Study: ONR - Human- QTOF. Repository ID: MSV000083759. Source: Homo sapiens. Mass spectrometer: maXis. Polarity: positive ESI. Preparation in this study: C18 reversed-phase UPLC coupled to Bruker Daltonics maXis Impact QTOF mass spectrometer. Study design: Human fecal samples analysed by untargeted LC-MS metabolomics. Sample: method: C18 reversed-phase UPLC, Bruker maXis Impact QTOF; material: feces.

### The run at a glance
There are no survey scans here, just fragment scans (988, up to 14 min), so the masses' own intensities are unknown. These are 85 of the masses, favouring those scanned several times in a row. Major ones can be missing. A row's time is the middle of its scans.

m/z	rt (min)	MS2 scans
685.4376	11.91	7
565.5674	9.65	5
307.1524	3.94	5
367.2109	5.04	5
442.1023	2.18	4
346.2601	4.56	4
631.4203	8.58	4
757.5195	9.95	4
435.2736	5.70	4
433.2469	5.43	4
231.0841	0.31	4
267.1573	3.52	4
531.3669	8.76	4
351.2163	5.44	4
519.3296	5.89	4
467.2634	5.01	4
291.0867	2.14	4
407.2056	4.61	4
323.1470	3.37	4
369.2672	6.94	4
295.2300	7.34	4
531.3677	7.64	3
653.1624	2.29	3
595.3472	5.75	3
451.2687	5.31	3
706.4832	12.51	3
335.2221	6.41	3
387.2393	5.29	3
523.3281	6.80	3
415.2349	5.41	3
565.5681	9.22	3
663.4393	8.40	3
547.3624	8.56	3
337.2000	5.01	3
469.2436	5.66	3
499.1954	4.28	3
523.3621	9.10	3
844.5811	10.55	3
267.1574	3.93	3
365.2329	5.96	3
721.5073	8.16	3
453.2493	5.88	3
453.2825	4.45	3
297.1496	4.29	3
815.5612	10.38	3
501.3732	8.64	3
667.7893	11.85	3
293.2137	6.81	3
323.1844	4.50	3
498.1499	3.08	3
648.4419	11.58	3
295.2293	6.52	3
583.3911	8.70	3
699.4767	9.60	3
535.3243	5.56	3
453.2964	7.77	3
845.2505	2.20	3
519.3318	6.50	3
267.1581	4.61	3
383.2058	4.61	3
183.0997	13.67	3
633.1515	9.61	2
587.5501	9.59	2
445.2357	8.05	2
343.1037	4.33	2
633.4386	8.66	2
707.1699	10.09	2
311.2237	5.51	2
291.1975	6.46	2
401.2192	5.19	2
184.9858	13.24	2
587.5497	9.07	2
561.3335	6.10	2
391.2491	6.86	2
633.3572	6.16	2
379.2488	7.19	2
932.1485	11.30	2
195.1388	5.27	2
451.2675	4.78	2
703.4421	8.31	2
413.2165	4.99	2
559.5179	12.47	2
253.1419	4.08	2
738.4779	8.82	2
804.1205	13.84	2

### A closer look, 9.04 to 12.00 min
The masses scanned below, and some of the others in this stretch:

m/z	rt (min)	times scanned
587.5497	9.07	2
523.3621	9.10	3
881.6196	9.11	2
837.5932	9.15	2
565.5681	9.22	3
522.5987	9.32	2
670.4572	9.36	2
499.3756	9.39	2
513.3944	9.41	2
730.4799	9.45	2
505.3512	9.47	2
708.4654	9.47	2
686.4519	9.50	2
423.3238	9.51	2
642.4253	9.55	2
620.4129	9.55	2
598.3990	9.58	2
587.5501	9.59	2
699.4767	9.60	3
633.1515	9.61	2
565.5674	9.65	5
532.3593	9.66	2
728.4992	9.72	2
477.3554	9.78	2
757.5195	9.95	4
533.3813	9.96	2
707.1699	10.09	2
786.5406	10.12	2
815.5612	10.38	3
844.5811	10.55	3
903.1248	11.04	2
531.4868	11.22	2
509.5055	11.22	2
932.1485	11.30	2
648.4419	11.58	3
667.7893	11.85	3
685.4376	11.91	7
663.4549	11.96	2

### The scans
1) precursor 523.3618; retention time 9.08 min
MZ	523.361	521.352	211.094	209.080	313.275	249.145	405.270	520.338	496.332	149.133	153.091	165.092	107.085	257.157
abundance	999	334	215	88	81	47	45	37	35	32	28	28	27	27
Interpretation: Tentative composition C28H52NaO7+.

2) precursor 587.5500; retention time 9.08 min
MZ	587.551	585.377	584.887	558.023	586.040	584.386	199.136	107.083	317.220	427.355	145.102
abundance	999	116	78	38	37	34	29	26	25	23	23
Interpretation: Composition C36H72N2NaO2+; not identified further. Another ion of the same compound would help confirm this.

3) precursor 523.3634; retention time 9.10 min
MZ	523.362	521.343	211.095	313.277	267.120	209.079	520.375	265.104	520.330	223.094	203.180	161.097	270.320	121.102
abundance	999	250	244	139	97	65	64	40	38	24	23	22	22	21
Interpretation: Composition C28H52NaO7+; not identified further. Class: Glycerolipids.
Assigned peaks:
121.102 = C9H13+
161.097 = C11H13O+
209.079 = C9H14NaO4+
211.095 = C9H16NaO4+
223.094 = C10H16NaO4+
313.277 = C19H37O3+
523.362 = C28H52NaO7+ (precursor)

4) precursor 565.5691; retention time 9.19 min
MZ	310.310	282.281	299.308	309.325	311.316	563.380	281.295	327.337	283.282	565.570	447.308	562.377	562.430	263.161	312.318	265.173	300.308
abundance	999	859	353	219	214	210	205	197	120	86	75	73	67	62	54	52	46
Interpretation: [M+H]+ of C36H72N2O2; probably N-[2-(hexadecanoylamino)ethyl]octadecanamide, CCCCCCCCCCCCCCCCCC(=O)NCCNC(=O)CCCCCCCCCCCCCCC or a near isomer. Class: Fatty Acyls.
Assigned peaks:
281.295 = C18H37N2+
282.281 = C18H36NO+
299.308 = C18H39N2O+
309.325 = C20H41N2+
310.310 = C20H40NO+
327.337 = C20H43N2O+
565.570 = C36H73N2O2+ (precursor)

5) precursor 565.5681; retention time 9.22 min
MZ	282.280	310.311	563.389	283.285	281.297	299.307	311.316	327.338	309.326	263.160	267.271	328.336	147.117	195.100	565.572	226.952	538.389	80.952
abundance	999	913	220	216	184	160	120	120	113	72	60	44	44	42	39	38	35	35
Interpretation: [M+H]+ of C36H72N2O2; probably N-[2-(hexadecanoylamino)ethyl]octadecanamide, CCCCCCCCCCCCCCCCCC(=O)NCCNC(=O)CCCCCCCCCCCCCCC or a near isomer.
Assigned peaks:
147.117 = C11H15+
267.271 = C18H35O+
281.297 = C18H37N2+
282.280 = C18H36NO+
299.307 = C18H39N2O+
309.326 = C20H41N2+
310.311 = C20H40NO+
327.338 = C20H43N2O+
565.572 = C36H73N2O2+ (precursor)

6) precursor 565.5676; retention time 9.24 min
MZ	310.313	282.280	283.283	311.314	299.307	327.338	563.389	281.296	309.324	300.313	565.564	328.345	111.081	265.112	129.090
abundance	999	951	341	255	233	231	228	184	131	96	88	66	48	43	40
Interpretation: [M+H]+ of C36H72N2O2; probably N-[2-(hexadecanoylamino)ethyl]octadecanamide, CCCCCCCCCCCCCCCCCC(=O)NCCNC(=O)CCCCCCCCCCCCCCC or a near isomer. Class: Fatty Acyls.
Assigned peaks:
111.081 = C7H11O+
281.296 = C18H37N2+
282.280 = C18H36NO+
299.307 = C18H39N2O+
310.313 = C20H40NO+
327.338 = C20H43N2O+
565.564 = C36H73N2O2+ (precursor)

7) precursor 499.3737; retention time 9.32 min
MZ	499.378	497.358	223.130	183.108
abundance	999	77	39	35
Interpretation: Tentative composition C30H52NaO4+. This scan alone may not settle the call.

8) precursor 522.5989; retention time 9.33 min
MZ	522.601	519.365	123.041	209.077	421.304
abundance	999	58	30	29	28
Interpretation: Tentative composition C36H76N+.

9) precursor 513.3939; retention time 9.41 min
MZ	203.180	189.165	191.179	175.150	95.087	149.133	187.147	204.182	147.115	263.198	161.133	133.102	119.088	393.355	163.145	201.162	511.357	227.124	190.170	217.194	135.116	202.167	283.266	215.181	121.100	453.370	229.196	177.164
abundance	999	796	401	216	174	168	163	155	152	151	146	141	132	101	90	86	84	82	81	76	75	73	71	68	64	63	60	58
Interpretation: Composition C33H53O4+; not identified further. Class: Prenol lipids.
Assigned peaks:
95.087 = C7H11+
119.088 = C9H11+
133.102 = C10H13+
149.133 = C11H17+
161.133 = C12H17+
175.150 = C13H19+
177.164 = C13H21+
189.165 = C14H21+
191.179 = C14H23+
203.180 = C15H23+
215.181 = C16H23+
229.196 = C17H25+
283.266 = C18H35O2+
393.355 = C29H45+

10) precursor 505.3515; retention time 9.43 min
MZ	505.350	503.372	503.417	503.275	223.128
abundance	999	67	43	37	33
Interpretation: Tentative composition C30H49O6+. This scan alone may not settle the call.

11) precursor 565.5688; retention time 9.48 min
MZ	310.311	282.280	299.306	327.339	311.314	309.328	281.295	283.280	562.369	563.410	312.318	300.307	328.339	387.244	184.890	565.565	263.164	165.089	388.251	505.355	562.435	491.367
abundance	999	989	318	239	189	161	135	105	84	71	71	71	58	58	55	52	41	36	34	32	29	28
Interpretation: [M+H]+ of C36H72N2O2; probably N-[2-(hexadecanoylamino)ethyl]octadecanamide, CCCCCCCCCCCCCCCCCC(=O)NCCNC(=O)CCCCCCCCCCCCCCC or a near isomer.
Assigned peaks:
281.295 = C18H37N2+
282.280 = C18H36NO+
283.280 = C17H35N2O+
299.306 = C18H39N2O+
309.328 = C20H41N2+
310.311 = C20H40NO+
327.339 = C20H43N2O+
565.565 = C36H73N2O2+ (precursor)

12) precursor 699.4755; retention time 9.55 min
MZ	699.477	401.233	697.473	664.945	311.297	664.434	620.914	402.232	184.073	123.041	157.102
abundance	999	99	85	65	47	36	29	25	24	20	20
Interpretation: Tentative composition C40H68NaO8+. This scan alone may not settle the call.
Assigned peaks:
123.041 = C5H8NaO2+
157.102 = C12H13+
311.297 = C20H39O2+

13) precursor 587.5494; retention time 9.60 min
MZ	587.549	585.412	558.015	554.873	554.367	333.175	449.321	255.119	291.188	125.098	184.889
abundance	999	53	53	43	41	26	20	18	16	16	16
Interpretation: Comes out with scan 11, and together they fit one molecule, C36H72N2O2, as [M+H]+ there and [M+Na]+ here. The ion is then C36H72N2NaO2+.

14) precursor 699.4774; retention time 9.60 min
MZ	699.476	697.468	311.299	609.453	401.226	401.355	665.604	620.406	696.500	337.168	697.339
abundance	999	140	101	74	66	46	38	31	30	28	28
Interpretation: Formula candidates: C42H68O6P+ 0.10.

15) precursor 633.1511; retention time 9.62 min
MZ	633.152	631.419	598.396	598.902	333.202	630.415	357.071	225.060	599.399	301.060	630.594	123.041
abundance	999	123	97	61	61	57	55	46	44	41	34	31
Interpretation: Likely siloxane background ion. This scan alone may not settle the call.

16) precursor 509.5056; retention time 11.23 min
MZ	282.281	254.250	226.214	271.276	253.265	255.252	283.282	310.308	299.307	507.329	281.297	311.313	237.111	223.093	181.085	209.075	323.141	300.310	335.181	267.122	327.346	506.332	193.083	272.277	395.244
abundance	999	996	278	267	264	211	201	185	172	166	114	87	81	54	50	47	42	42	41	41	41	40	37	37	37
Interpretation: Ion C32H65N2O2+, likely [M+H]+ of C32H64N2O2; structure open. Class: Fatty Acyls.
Chance of each structure for C32H64N2O2 [M+H]+:
N-[2-(tetradecanoylamino)ethyl]hexadecanamide, CCCCCCCCCCCCCCCC(=O)NCCNC(=O)CCCCCCCCCCCCC: 0.50
something else: 0.50
Assigned peaks:
253.265 = C16H33N2+
254.250 = C16H32NO+
271.276 = C16H35N2O+
281.297 = C18H37N2+
282.281 = C18H36NO+
299.307 = C18H39N2O+

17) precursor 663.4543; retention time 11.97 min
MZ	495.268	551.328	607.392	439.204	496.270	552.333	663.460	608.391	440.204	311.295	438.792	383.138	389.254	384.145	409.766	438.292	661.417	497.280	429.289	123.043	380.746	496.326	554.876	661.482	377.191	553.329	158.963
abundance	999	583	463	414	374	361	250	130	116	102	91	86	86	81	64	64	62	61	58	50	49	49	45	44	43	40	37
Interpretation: Putatively Tris(2,4-di-tert-butylphenyl)phosphate (C42H63O4P, [M+H]+): CC(C)(C)c1ccc(OP(=O)(Oc2ccc(C(C)(C)C)cc2C(C)(C)C)Oc2ccc(C(C)(C)C)cc2C(C)(C)C)c(C(C)(C)C)c1 Isomers are not excluded. (Organic acids and derivatives / Organic phosphoric acids and derivatives).
Assigned peaks:
439.204 = C26H32O4P+
495.268 = C30H40O4P+
551.328 = C34H48O4P+
607.392 = C38H56O4P+ (C4H8 lost)
663.460 = C42H64O4P+ (precursor)

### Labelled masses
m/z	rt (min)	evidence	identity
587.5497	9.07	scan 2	probably C36H72N2NaO2+
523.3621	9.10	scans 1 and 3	tentatively C28H52NaO7+
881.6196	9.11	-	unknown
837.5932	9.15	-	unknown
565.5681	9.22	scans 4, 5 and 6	likely N-[2-(hexadecanoylamino)ethyl]octadecanamide or an isomer, C36H72N2O2 [M+H]+, usually a lab contaminant
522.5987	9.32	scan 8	tentatively C36H76N+
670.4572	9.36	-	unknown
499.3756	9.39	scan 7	tentatively C30H52NaO4+
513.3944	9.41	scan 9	C33H53O4+
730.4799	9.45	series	likely an ethoxylated polymer, in a series with steps of C2H4O
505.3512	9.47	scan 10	tentatively C30H49O6+
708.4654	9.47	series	likely an ethoxylated polymer, in a series with steps of C2H4O
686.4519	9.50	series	likely an ethoxylated polymer, in a series with steps of C2H4O
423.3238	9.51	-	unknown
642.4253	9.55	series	likely an ethoxylated polymer, in a series with steps of C2H4O
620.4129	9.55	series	likely an ethoxylated polymer, in a series with steps of C2H4O
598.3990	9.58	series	likely an ethoxylated polymer, in a series with steps of C2H4O
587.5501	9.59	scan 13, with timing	probably [M+Na]+ of the molecule that gives 565.5674 (likely N-[2-(hexadecanoylamino)ethyl]octadecanamide or an isomer), usually a lab contaminant
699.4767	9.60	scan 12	tentatively C40H68NaO8+
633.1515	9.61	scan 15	probably a siloxane background ion
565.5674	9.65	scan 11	likely N-[2-(hexadecanoylamino)ethyl]octadecanamide or an isomer, C36H72N2O2 [M+H]+, usually a lab contaminant
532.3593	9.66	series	likely an ethoxylated polymer, in a series with steps of C2H4O
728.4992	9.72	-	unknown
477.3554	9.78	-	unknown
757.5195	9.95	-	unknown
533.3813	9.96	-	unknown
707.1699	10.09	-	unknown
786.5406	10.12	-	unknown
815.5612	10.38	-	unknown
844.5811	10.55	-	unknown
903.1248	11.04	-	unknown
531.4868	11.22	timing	probably [M+Na]+ of the molecule that gives 509.5055 (C32H64N2O2)
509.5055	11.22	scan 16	probably C32H64N2O2 [M+H]+
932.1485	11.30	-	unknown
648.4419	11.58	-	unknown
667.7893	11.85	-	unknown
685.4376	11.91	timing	probably [M+Na]+ of the molecule that gives 663.4549 (putatively Tris(2,4-di-tert-butylphenyl)phosphate), usually a lab contaminant
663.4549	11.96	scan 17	putatively Tris(2,4-di-tert-butylphenyl)phosphate, C42H63O4P [M+H]+, usually a lab contaminant

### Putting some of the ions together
- At 9.65 min, 2 masses probably come from one molecule, likely N-[2-(hexadecanoylamino)ethyl]octadecanamide or an isomer (C36H72N2O2), usually a lab contaminant: 565.5674 [M+H]+ and 587.5501 [M+Na]+.
- At 11.22 min, 2 masses probably come from one molecule, C32H64N2O2: 509.5055 [M+H]+ and 531.4868 [M+Na]+.
- At 11.96 min, 2 masses probably come from one molecule, putatively Tris(2,4-di-tert-butylphenyl)phosphate (C42H63O4P), usually a lab contaminant: 663.4549 [M+H]+ and 685.4376 [M+Na]+.